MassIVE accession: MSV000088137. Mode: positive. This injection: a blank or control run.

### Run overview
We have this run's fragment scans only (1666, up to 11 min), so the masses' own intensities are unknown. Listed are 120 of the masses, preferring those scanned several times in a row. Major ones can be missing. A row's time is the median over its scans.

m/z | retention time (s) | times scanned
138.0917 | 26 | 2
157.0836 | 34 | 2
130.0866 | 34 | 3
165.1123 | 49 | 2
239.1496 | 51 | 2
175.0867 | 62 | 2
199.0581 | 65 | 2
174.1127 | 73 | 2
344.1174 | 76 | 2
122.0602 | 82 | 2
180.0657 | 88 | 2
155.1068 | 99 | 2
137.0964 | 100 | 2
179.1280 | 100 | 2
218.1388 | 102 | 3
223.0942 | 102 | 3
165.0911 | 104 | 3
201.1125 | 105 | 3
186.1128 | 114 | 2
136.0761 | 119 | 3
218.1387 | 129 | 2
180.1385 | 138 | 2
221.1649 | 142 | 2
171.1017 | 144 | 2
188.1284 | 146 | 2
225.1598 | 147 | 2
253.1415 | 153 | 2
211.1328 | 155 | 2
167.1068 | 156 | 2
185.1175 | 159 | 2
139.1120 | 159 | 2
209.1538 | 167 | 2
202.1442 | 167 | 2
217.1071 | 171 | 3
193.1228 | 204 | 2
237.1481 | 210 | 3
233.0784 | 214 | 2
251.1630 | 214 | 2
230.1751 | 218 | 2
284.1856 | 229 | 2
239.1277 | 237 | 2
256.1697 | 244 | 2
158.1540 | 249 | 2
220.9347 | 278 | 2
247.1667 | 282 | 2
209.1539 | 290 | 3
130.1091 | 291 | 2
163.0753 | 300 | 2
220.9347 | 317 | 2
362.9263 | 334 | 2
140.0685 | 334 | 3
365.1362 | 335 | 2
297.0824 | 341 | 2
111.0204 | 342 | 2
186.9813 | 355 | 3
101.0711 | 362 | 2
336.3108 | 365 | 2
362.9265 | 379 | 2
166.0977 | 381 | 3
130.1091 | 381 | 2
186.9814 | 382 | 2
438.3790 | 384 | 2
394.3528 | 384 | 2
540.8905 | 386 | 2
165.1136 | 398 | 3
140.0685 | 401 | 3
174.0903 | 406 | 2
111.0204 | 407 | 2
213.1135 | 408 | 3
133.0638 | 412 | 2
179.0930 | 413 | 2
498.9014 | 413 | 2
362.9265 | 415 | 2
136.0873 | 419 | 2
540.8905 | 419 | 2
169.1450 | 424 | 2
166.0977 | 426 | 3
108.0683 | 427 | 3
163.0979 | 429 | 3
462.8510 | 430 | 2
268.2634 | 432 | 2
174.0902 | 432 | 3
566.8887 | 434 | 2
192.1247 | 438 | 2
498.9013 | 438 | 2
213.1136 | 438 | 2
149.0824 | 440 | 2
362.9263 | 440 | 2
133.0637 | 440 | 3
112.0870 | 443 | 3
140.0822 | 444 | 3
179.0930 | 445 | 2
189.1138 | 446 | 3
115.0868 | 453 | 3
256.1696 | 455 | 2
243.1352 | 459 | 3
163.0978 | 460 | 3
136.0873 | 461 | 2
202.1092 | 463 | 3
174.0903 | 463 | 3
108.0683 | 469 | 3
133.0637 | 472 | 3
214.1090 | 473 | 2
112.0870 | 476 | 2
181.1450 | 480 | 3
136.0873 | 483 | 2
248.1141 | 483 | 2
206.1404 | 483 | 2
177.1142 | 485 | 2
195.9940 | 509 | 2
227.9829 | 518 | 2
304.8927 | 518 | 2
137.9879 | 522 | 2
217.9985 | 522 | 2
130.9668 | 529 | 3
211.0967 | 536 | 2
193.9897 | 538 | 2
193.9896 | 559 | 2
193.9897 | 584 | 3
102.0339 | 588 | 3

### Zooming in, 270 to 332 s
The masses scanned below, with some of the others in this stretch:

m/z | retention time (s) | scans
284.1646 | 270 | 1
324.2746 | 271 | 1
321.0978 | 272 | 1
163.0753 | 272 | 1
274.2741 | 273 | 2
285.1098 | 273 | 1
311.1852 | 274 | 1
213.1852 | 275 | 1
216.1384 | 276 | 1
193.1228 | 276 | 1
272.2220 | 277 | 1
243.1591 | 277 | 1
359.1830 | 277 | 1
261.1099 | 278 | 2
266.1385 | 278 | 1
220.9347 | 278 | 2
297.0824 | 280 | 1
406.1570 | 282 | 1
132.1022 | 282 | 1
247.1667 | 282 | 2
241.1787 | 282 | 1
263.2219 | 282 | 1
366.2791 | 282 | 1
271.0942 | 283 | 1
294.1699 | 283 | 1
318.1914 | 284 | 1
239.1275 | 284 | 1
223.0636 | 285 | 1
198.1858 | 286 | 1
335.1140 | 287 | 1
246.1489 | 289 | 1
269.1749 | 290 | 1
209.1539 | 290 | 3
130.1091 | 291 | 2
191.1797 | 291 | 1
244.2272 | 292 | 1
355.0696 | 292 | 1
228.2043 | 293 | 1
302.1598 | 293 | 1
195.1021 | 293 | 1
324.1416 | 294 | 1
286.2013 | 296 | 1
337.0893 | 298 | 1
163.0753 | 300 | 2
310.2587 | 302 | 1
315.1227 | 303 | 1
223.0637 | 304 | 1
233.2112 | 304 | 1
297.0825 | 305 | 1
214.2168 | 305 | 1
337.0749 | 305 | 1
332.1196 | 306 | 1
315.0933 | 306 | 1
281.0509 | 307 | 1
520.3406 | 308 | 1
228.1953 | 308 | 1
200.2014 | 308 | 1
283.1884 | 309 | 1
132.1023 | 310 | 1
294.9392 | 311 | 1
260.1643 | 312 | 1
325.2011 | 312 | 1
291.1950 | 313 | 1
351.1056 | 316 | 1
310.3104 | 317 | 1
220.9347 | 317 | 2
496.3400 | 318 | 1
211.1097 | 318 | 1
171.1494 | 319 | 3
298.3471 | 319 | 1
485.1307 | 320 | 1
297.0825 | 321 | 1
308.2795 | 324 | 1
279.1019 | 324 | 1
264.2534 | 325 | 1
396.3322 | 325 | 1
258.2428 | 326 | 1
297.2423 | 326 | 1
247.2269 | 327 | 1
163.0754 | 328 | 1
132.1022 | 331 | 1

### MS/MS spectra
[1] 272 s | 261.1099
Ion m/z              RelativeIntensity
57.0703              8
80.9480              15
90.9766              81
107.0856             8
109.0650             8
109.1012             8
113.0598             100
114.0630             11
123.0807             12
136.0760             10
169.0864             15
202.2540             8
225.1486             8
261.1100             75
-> Best ion formula, uncertain: C13H18NaO4+.
Assigned peaks:
m/z 261.1100 C13H18NaO4+ precursor
m/z 169.0864 C9H13O3+
m/z 123.0807 C8H11O+
m/z 113.0598 C6H9O2+
m/z 109.1012 C8H13+
m/z 109.0650 C7H9O+
m/z 107.0856 C8H11+
m/z 57.0703 C4H9+

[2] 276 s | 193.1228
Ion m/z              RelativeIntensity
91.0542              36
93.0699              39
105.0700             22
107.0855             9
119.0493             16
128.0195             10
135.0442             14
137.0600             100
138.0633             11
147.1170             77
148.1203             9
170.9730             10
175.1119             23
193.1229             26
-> Ion formula C12H17O2+; adduct and structure open.
Assigned peaks:
m/z 193.1229 C12H17O2+ precursor
m/z 175.1119 C12H15O+
m/z 147.1170 C11H15+
m/z 137.0600 C8H9O2+
m/z 135.0442 C8H7O2+
m/z 119.0493 C8H7O+
m/z 107.0855 C8H11+
m/z 105.0700 C8H9+
m/z 93.0699 C7H9+
m/z 91.0542 C7H7+

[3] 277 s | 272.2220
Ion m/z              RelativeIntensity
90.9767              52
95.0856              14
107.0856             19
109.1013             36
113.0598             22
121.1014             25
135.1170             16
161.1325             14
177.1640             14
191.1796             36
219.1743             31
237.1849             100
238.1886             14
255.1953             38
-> Ion C15H30NO3+, likely [M+NH4]+ of C15H26O3; structure open.
Assigned peaks:
m/z 255.1953 C15H27O3+
m/z 237.1849 C15H25O2+
m/z 219.1743 C15H23O+
m/z 191.1796 C14H23+
m/z 177.1640 C13H21+
m/z 161.1325 C12H17+
m/z 135.1170 C10H15+
m/z 121.1014 C9H13+
m/z 113.0598 C6H9O2+
m/z 109.1013 C8H13+
m/z 107.0856 C8H11+
m/z 95.0856 C7H11+

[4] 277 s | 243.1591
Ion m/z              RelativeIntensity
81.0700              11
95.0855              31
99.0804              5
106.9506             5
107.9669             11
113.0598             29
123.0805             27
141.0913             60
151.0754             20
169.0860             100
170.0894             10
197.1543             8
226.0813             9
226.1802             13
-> Ion C13H23O4+, likely [M+H]+ of C13H22O4; structure open.
Assigned peaks:
m/z 197.1543 C12H21O2+
m/z 169.0860 C9H13O3+
m/z 141.0913 C8H13O2+
m/z 123.0805 C8H11O+
m/z 113.0598 C6H9O2+
m/z 99.0804 C6H11O+
m/z 95.0855 C7H11+
m/z 81.0700 C6H9+

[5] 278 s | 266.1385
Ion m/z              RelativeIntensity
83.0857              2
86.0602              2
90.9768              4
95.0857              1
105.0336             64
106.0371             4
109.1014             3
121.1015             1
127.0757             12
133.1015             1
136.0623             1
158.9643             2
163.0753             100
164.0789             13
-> Ion C14H20NO4+, likely [M+NH4]+ of C14H16O4; structure open. Class: Benzene and substituted derivatives.
Assigned peaks:
m/z 163.0753 C10H11O2+
m/z 127.0757 C7H11O2+
m/z 105.0336 C7H5O+

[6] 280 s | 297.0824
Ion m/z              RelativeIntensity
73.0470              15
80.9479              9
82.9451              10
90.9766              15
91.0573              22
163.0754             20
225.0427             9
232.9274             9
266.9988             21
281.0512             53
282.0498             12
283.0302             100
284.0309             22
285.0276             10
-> Unknown.

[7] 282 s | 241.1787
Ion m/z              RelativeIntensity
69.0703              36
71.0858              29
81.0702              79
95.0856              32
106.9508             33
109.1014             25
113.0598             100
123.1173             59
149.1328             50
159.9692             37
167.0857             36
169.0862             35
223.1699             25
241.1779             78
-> Low-mass fragments fit 149.1328 C11H17+, 123.1173 C9H15+, 109.1014 C8H13+, 95.0856 C7H11+, 81.0702 C6H9+, 71.0858 C5H11+, 69.0703 C5H9+.

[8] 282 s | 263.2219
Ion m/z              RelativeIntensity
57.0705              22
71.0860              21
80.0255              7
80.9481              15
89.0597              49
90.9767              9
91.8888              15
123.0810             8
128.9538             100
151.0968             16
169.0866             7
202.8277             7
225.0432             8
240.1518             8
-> Low-mass fragments fit 89.0597 C4H9O2+, 71.0860 C5H11+, 57.0705 C4H9+. Possible markers: 89.0597 (polyethylene glycol unit).

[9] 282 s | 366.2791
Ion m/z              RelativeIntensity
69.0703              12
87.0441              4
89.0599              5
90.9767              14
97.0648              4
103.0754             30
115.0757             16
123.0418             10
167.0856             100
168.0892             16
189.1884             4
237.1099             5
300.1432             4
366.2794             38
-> Low-mass fragments fit 115.0757 C6H11O2+, 89.0599 C4H9O2+, 69.0703 C5H9+.

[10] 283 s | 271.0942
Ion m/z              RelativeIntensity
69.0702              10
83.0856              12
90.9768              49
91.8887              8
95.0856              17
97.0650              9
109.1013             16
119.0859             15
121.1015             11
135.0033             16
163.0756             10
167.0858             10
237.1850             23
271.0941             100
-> Ion C14H16NaO4+, likely [M+Na]+ of C14H16O4; structure open. Another ion of the same compound would help confirm this.
Assigned peaks:
m/z 271.0941 C14H16NaO4+ precursor
m/z 167.0858 C13H11+
m/z 163.0756 C10H11O2+
m/z 121.1015 C9H13+
m/z 119.0859 C9H11+
m/z 109.1013 C8H13+
m/z 97.0650 C6H9O+
m/z 95.0856 C7H11+
m/z 83.0856 C6H11+
m/z 69.0702 C5H9+

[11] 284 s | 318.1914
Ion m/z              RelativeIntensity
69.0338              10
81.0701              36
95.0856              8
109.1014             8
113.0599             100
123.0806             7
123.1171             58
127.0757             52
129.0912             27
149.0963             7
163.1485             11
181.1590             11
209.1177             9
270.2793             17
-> Ion C15H28NO6+, likely [M+NH4]+ of C15H24O6; structure open.
Assigned peaks:
m/z 209.1177 C12H17O3+
m/z 181.1590 C12H21O+
m/z 163.1485 C12H19+
m/z 149.0963 C10H13O+
m/z 129.0912 C7H13O2+
m/z 127.0757 C7H11O2+
m/z 123.1171 C9H15+
m/z 123.0806 C8H11O+
m/z 113.0599 C6H9O2+
m/z 109.1014 C8H13+
m/z 95.0856 C7H11+
m/z 81.0701 C6H9+
m/z 69.0338 C4H5O+

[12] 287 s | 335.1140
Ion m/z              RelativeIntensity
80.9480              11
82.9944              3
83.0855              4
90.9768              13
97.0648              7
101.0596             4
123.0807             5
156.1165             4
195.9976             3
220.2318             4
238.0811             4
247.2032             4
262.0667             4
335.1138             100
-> Low-mass fragments fit 123.0807 C8H11O+, 83.0855 C6H11+.

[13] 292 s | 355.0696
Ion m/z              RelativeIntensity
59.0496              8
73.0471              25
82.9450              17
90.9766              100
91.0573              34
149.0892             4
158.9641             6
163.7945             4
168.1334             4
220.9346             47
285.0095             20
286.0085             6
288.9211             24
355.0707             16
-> Reads as inorganic or metal-containing ion.

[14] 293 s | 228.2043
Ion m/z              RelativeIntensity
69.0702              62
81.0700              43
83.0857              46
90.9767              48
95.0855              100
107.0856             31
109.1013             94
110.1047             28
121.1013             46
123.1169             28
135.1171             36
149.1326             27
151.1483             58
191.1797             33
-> Ion C14H27O2+, likely [M+H]+ of C14H26O2; structure open. What was isolated is the M+1 isotope of that ion.

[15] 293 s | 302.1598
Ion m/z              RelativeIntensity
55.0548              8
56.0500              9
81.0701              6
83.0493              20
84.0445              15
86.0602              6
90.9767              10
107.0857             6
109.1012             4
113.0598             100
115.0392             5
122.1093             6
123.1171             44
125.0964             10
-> Ion formula C14H24NO6+; adduct and structure open.
Assigned peaks:
m/z 125.0964 C8H13O+
m/z 123.1171 C9H15+
m/z 115.0392 C5H7O3+
m/z 113.0598 C6H9O2+
m/z 109.1012 C8H13+
m/z 107.0857 C8H11+
m/z 83.0493 C5H7O+
m/z 81.0701 C6H9+
m/z 55.0548 C4H7+

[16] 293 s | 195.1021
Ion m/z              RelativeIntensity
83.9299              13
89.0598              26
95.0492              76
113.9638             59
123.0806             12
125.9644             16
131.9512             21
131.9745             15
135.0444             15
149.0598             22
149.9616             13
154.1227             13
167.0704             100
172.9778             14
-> Ion C11H15O3+, likely [M+H]+ of C11H14O3; structure open.
Possible structures for C11H14O3 [M+H]+ (probability):
Ethyl 4-ethoxybenzoate, CCOC(=O)c1ccc(OCC)cc1: 46%
none of these: 54%
Assigned peaks:
m/z 167.0704 C9H11O3+
m/z 149.0598 C9H9O2+
m/z 135.0444 C8H7O2+
m/z 123.0806 C8H11O+
m/z 95.0492 C6H7O+

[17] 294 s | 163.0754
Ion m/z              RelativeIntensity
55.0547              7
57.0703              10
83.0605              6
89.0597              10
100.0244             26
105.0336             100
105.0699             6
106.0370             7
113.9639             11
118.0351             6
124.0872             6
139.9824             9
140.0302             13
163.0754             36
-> Ion formula C10H11O2+; adduct and structure open.
Assigned peaks:
m/z 163.0754 C10H11O2+ precursor
m/z 105.0699 C8H9+
m/z 105.0336 C7H5O+
m/z 55.0547 C4H7+

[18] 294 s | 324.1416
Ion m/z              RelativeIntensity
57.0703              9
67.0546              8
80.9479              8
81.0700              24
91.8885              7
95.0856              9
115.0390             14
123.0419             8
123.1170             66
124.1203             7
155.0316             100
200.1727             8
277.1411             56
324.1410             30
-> Ion C14H23NNaO6+, likely [M+Na]+ of C14H23NO6; structure open. Class: Fatty Acyls.
Assigned peaks:
m/z 324.1410 C14H23NNaO6+ precursor
m/z 155.0316 C5H8NaO4+
m/z 123.1170 C9H15+
m/z 123.0419 C5H8NaO2+
m/z 115.0390 C5H7O3+
m/z 95.0856 C7H11+
m/z 81.0700 C6H9+
m/z 67.0546 C5H7+
m/z 57.0703 C4H9+

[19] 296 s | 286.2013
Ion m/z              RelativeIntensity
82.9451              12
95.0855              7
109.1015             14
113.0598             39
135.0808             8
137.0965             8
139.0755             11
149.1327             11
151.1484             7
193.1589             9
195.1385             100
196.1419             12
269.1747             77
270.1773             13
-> Ion C15H28NO4+, likely [M+NH4]+ of C15H24O4; structure open.
Assigned peaks:
m/z 269.1747 C15H25O4+
m/z 195.1385 C12H19O2+
m/z 193.1589 C13H21O+
m/z 151.1484 C11H19+
m/z 149.1327 C11H17+
m/z 139.0755 C8H11O2+
m/z 137.0965 C9H13O+
m/z 135.0808 C9H11O+
m/z 113.0598 C6H9O2+
m/z 109.1015 C8H13+
m/z 95.0855 C7H11+

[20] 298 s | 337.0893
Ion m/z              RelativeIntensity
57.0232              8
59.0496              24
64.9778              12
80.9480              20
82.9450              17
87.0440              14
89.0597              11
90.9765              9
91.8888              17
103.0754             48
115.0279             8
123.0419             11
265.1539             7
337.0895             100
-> Low-mass fragments fit 89.0597 C4H9O2+, 87.0440 C4H7O2+, 59.0496 C3H7O+. Possible markers: 89.0597 (polyethylene glycol unit).

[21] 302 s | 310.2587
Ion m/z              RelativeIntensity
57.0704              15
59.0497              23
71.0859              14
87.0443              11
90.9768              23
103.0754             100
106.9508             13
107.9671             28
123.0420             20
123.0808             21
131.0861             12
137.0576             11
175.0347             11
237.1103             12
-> Ion C15H36NO5+, likely [M+NH4]+ of C15H32O5; structure open. Class: Organooxygen compounds. A better scan would help confirm this.
Possible structures for C15H32O5 [M+NH4]+ (probability):
CCCCOCCOCCOCOCCOCCCC (in silico): 17%
none of these: 83%
Assigned peaks:
m/z 131.0861 C10H11+
m/z 123.0808 C8H11O+
m/z 103.0754 C5H11O2+
m/z 87.0443 C4H7O2+
m/z 71.0859 C5H11+
m/z 59.0497 C3H7O+
m/z 57.0704 C4H9+

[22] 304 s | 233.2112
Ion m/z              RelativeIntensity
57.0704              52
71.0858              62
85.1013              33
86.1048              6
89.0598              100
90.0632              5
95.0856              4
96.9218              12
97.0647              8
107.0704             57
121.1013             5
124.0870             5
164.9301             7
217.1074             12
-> Tentatively 2-(2-nonoxyethoxy)ethanol, CCCCCCCCCOCCOCCO (C13H28O3, [M+H]+). Class: Organooxygen compounds.
Possible structures for C13H28O3 [M+H]+ (probability):
2-(2-nonoxyethoxy)ethanol, CCCCCCCCCOCCOCCO: 57%
2-[2-(7-methyloctoxy)ethoxy]ethanol, CC(C)CCCCCCOCCOCCO: 4%
none of these: 39%
Assigned peaks:
m/z 121.1013 C9H13+
m/z 107.0704 C4H11O3+
m/z 97.0647 C6H9O+
m/z 95.0856 C7H11+
m/z 85.1013 C6H13+
m/z 71.0858 C5H11+
m/z 57.0704 C4H9+

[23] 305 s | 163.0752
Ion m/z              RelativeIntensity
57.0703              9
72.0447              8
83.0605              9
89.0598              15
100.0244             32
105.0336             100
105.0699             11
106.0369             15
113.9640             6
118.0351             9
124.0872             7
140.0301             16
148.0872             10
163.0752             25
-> Ion formula C10H11O2+; adduct and structure open.
Possible structures (probability):
3-hydroxypropyl benzoate, O=C(OCCCO)c1ccccc1 as [M+H-H2O]+: 5%
Benzoylacetone, CC(=O)CC(=O)c1ccccc1 as [M+H]+: 5%
Allyl benzoate, C=CCOC(=O)c1ccccc1 as [M+H]+: 4%
none of these: 86%
Assigned peaks:
m/z 163.0752 C10H11O2+ precursor
m/z 105.0699 C8H9+
m/z 105.0336 C7H5O+

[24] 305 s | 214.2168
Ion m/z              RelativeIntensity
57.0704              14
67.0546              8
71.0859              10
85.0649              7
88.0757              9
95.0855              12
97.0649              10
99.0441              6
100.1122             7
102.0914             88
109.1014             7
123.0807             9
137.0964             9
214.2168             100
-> Ion formula C13H28NO+; adduct and structure open.
Assigned peaks:
m/z 214.2168 C13H28NO+ precursor
m/z 109.1014 C8H13+
m/z 102.0914 C5H12NO+
m/z 100.1122 C6H14N+
m/z 97.0649 C6H9O+
m/z 95.0855 C7H11+
m/z 88.0757 C4H10NO+
m/z 85.0649 C5H9O+
m/z 71.0859 C5H11+
m/z 67.0546 C5H7+
m/z 57.0704 C4H9+

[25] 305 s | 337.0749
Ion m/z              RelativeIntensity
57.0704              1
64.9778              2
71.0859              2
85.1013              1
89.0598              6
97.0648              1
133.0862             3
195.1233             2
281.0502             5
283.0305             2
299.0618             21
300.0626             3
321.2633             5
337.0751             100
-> Low-mass fragments fit 89.0598 C4H9O2+, 71.0859 C5H11+. Possible markers: 89.0598 (polyethylene glycol unit).

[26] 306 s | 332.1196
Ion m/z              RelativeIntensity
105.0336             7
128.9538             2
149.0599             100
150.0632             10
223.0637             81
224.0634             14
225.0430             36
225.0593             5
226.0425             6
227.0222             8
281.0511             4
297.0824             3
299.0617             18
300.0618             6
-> Reads as siloxane background ion.

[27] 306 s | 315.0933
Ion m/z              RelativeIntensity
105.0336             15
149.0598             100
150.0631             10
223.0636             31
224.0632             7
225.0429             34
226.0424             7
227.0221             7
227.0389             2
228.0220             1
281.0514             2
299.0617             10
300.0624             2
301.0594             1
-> Reads as siloxane background ion.

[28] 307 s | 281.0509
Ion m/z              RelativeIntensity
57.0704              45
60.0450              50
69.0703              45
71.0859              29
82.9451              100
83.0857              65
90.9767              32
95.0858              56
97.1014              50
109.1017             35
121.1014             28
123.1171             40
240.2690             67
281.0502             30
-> Low-mass fragments fit 71.0859 C5H11+, 69.0703 C5H9+, 60.0450 C2H6NO+, 57.0704 C4H9+.

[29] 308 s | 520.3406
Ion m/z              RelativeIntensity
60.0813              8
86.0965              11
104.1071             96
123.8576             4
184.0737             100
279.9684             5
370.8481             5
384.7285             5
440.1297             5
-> Level 3: LPC 18:2 | C26H50NO7P | [M+H]+. The chain is known only by its carbons and double bonds.
Assigned peaks:
m/z 184.0737 C5H15NO4P+
m/z 104.1071 C5H14NO+
m/z 86.0965 C5H12N+
m/z 60.0813 C3H10N+

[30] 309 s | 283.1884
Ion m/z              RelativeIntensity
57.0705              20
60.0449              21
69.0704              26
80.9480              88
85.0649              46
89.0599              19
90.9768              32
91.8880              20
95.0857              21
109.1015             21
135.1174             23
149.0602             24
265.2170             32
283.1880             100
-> Best ion formula, uncertain: C14H28NaO4+. This spectrum alone may not be enough to confirm it.
Assigned peaks:
m/z 283.1880 C14H28NaO4+ precursor
m/z 135.1174 C10H15+
m/z 109.1015 C8H13+
m/z 95.0857 C7H11+
m/z 85.0649 C5H9O+
m/z 69.0704 C5H9+
m/z 57.0705 C4H9+

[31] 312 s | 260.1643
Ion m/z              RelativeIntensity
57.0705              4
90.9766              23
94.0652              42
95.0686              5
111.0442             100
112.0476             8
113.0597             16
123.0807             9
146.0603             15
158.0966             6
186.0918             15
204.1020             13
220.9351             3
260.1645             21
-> Ion C16H22NO2+, likely [M+H]+ of C16H21NO2; structure open.
Assigned peaks:
m/z 260.1645 C16H22NO2+ precursor
m/z 204.1020 C12H14NO2+
m/z 186.0918 C12H12NO+
m/z 158.0966 C11H12N+
m/z 146.0603 C9H8NO+
m/z 123.0807 C8H11O+
m/z 113.0597 C6H9O2+
m/z 111.0442 C6H7O2+
m/z 94.0652 C6H8N+

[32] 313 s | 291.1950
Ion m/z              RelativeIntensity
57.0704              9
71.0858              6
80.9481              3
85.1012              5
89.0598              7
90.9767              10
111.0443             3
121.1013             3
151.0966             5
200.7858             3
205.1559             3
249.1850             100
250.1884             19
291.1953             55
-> Ion formula C18H27O3+; adduct and structure open.
Assigned peaks:
m/z 291.1953 C18H27O3+ precursor
m/z 249.1850 C16H25O2+
m/z 85.1012 C6H13+
m/z 71.0858 C5H11+
m/z 57.0704 C4H9+

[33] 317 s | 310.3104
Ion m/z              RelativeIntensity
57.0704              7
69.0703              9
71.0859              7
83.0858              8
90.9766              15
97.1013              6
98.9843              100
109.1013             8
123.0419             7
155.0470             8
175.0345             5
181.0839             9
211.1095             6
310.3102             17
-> Best ion formula, uncertain: C20H40NO+. A better scan would help confirm this. Some main peaks are unassigned, so the spectrum may be mixed.

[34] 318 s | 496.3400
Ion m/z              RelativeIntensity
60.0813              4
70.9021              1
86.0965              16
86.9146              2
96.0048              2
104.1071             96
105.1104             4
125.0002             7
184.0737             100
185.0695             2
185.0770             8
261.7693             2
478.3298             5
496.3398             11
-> LPC 16:0, C24H50NO7P, [M+H]+; lysophosphatidylcholine by its class-specific fragments. The spectrum gives chain length, not branching or attachment site.
Assigned peaks:
m/z 496.3398 C24H51NO7P+ precursor
m/z 478.3298 C24H49NO6P+
m/z 184.0737 C5H15NO4P+
m/z 125.0002 C2H6O4P+
m/z 104.1071 C5H14NO+
m/z 86.0965 C5H12N+
m/z 60.0813 C3H10N+

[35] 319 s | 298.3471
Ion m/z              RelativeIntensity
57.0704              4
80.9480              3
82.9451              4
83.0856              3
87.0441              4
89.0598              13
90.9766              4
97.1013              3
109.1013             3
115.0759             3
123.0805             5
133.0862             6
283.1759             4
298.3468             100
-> Best ion formula, uncertain: C20H44N+.

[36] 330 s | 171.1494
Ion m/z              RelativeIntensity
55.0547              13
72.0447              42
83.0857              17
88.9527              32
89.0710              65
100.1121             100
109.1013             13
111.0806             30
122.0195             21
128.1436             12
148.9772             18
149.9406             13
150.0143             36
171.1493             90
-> Ion C9H19N2O+, likely [M+H]+ of C9H18N2O; structure open.
Assigned peaks:
m/z 171.1493 C9H19N2O+ precursor
m/z 128.1436 C8H18N+
m/z 111.0806 C7H11O+
m/z 109.1013 C8H13+
m/z 100.1121 C6H14N+
m/z 89.0710 C3H9N2O+
m/z 83.0857 C6H11+
m/z 72.0447 C3H6NO+
m/z 55.0547 C4H7+

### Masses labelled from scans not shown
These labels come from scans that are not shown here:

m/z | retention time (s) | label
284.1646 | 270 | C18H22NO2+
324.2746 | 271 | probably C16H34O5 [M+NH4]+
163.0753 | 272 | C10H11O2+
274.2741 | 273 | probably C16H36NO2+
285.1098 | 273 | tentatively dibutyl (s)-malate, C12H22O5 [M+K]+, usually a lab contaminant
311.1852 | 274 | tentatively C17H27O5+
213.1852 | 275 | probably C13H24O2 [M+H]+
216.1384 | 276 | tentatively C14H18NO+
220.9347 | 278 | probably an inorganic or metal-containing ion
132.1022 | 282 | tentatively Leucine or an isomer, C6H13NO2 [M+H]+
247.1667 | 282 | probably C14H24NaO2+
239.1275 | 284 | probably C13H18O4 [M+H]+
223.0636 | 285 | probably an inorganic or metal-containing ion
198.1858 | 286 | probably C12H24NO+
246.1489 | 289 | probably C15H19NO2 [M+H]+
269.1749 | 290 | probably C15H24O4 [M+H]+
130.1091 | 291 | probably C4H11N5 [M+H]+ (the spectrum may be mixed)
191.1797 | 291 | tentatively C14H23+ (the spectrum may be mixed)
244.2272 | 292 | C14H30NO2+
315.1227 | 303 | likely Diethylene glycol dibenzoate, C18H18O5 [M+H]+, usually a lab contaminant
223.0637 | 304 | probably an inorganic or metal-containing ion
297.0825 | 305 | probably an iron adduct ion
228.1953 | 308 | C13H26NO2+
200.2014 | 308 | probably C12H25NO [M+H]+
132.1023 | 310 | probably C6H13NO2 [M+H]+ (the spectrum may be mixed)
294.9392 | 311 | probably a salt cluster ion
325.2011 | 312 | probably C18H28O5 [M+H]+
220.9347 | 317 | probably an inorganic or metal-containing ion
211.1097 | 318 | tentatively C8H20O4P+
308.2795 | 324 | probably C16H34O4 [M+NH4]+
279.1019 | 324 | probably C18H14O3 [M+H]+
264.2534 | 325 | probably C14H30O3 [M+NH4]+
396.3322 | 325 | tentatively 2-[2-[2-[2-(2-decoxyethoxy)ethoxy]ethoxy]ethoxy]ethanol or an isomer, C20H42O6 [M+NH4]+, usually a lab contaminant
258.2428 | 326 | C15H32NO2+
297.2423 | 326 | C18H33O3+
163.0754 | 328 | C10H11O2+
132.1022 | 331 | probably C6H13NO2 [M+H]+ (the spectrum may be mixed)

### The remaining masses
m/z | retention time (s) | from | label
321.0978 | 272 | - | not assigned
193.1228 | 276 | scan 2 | C12H17O2+
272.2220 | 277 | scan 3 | probably C15H26O3 [M+NH4]+
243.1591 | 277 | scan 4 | probably C13H22O4 [M+H]+
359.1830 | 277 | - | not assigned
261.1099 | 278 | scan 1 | tentatively C13H18NaO4+
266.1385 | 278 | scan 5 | probably C14H16O4 [M+NH4]+
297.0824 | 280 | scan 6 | not assigned
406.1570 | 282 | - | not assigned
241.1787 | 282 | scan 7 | not assigned
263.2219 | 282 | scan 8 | not assigned
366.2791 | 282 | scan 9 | not assigned
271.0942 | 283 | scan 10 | probably C14H16O4 [M+Na]+
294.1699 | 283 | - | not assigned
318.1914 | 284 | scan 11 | probably C15H24O6 [M+NH4]+
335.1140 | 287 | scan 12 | not assigned
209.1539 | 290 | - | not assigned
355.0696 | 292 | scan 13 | probably an inorganic or metal-containing ion
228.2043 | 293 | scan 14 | perhaps an isotope peak of C14H27O2+
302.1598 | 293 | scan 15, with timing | probably [M+H]+ of the molecule that gives 324.1416 (C14H23NO6)
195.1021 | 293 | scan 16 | probably C11H14O3 [M+H]+
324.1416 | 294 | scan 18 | probably C14H23NO6 [M+Na]+
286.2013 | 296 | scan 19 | probably C15H24O4 [M+NH4]+
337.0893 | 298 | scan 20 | not assigned
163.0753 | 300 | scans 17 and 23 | C10H11O2+
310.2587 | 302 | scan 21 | probably C15H32O5 [M+NH4]+
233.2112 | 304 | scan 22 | tentatively 2-(2-nonoxyethoxy)ethanol, C13H28O3 [M+H]+, usually a lab contaminant
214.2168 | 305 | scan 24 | C13H28NO+
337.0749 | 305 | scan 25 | not assigned
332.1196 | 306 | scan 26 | probably a siloxane background ion
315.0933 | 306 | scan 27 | probably a siloxane background ion
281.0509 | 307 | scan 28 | not assigned
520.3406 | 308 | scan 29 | LPC 18:2, C26H50NO7P [M+H]+
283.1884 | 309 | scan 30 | tentatively C14H28NaO4+
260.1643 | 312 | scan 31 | probably C16H21NO2 [M+H]+
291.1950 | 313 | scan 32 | C18H27O3+
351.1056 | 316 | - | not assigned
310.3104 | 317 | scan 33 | tentatively C20H40NO+ (the spectrum may be mixed)
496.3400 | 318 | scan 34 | LPC 16:0, C24H50NO7P [M+H]+
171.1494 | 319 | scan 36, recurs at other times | probably C9H18N2O [M+H]+ (perhaps background, or a peak's tail)
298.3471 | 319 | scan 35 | tentatively C20H44N+
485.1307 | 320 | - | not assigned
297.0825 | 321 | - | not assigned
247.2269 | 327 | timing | probably [M+H]+ of the molecule that gives 264.2534 (C14H30O3)

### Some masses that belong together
- At 294 s, 2 masses probably come from one molecule, C14H23NO6: 324.1416 [M+Na]+ and 302.1598 [M+H]+.
- At 325 s, 2 masses probably come from one molecule, C14H30O3: 264.2534 [M+NH4]+ and 247.2269 [M+H]+.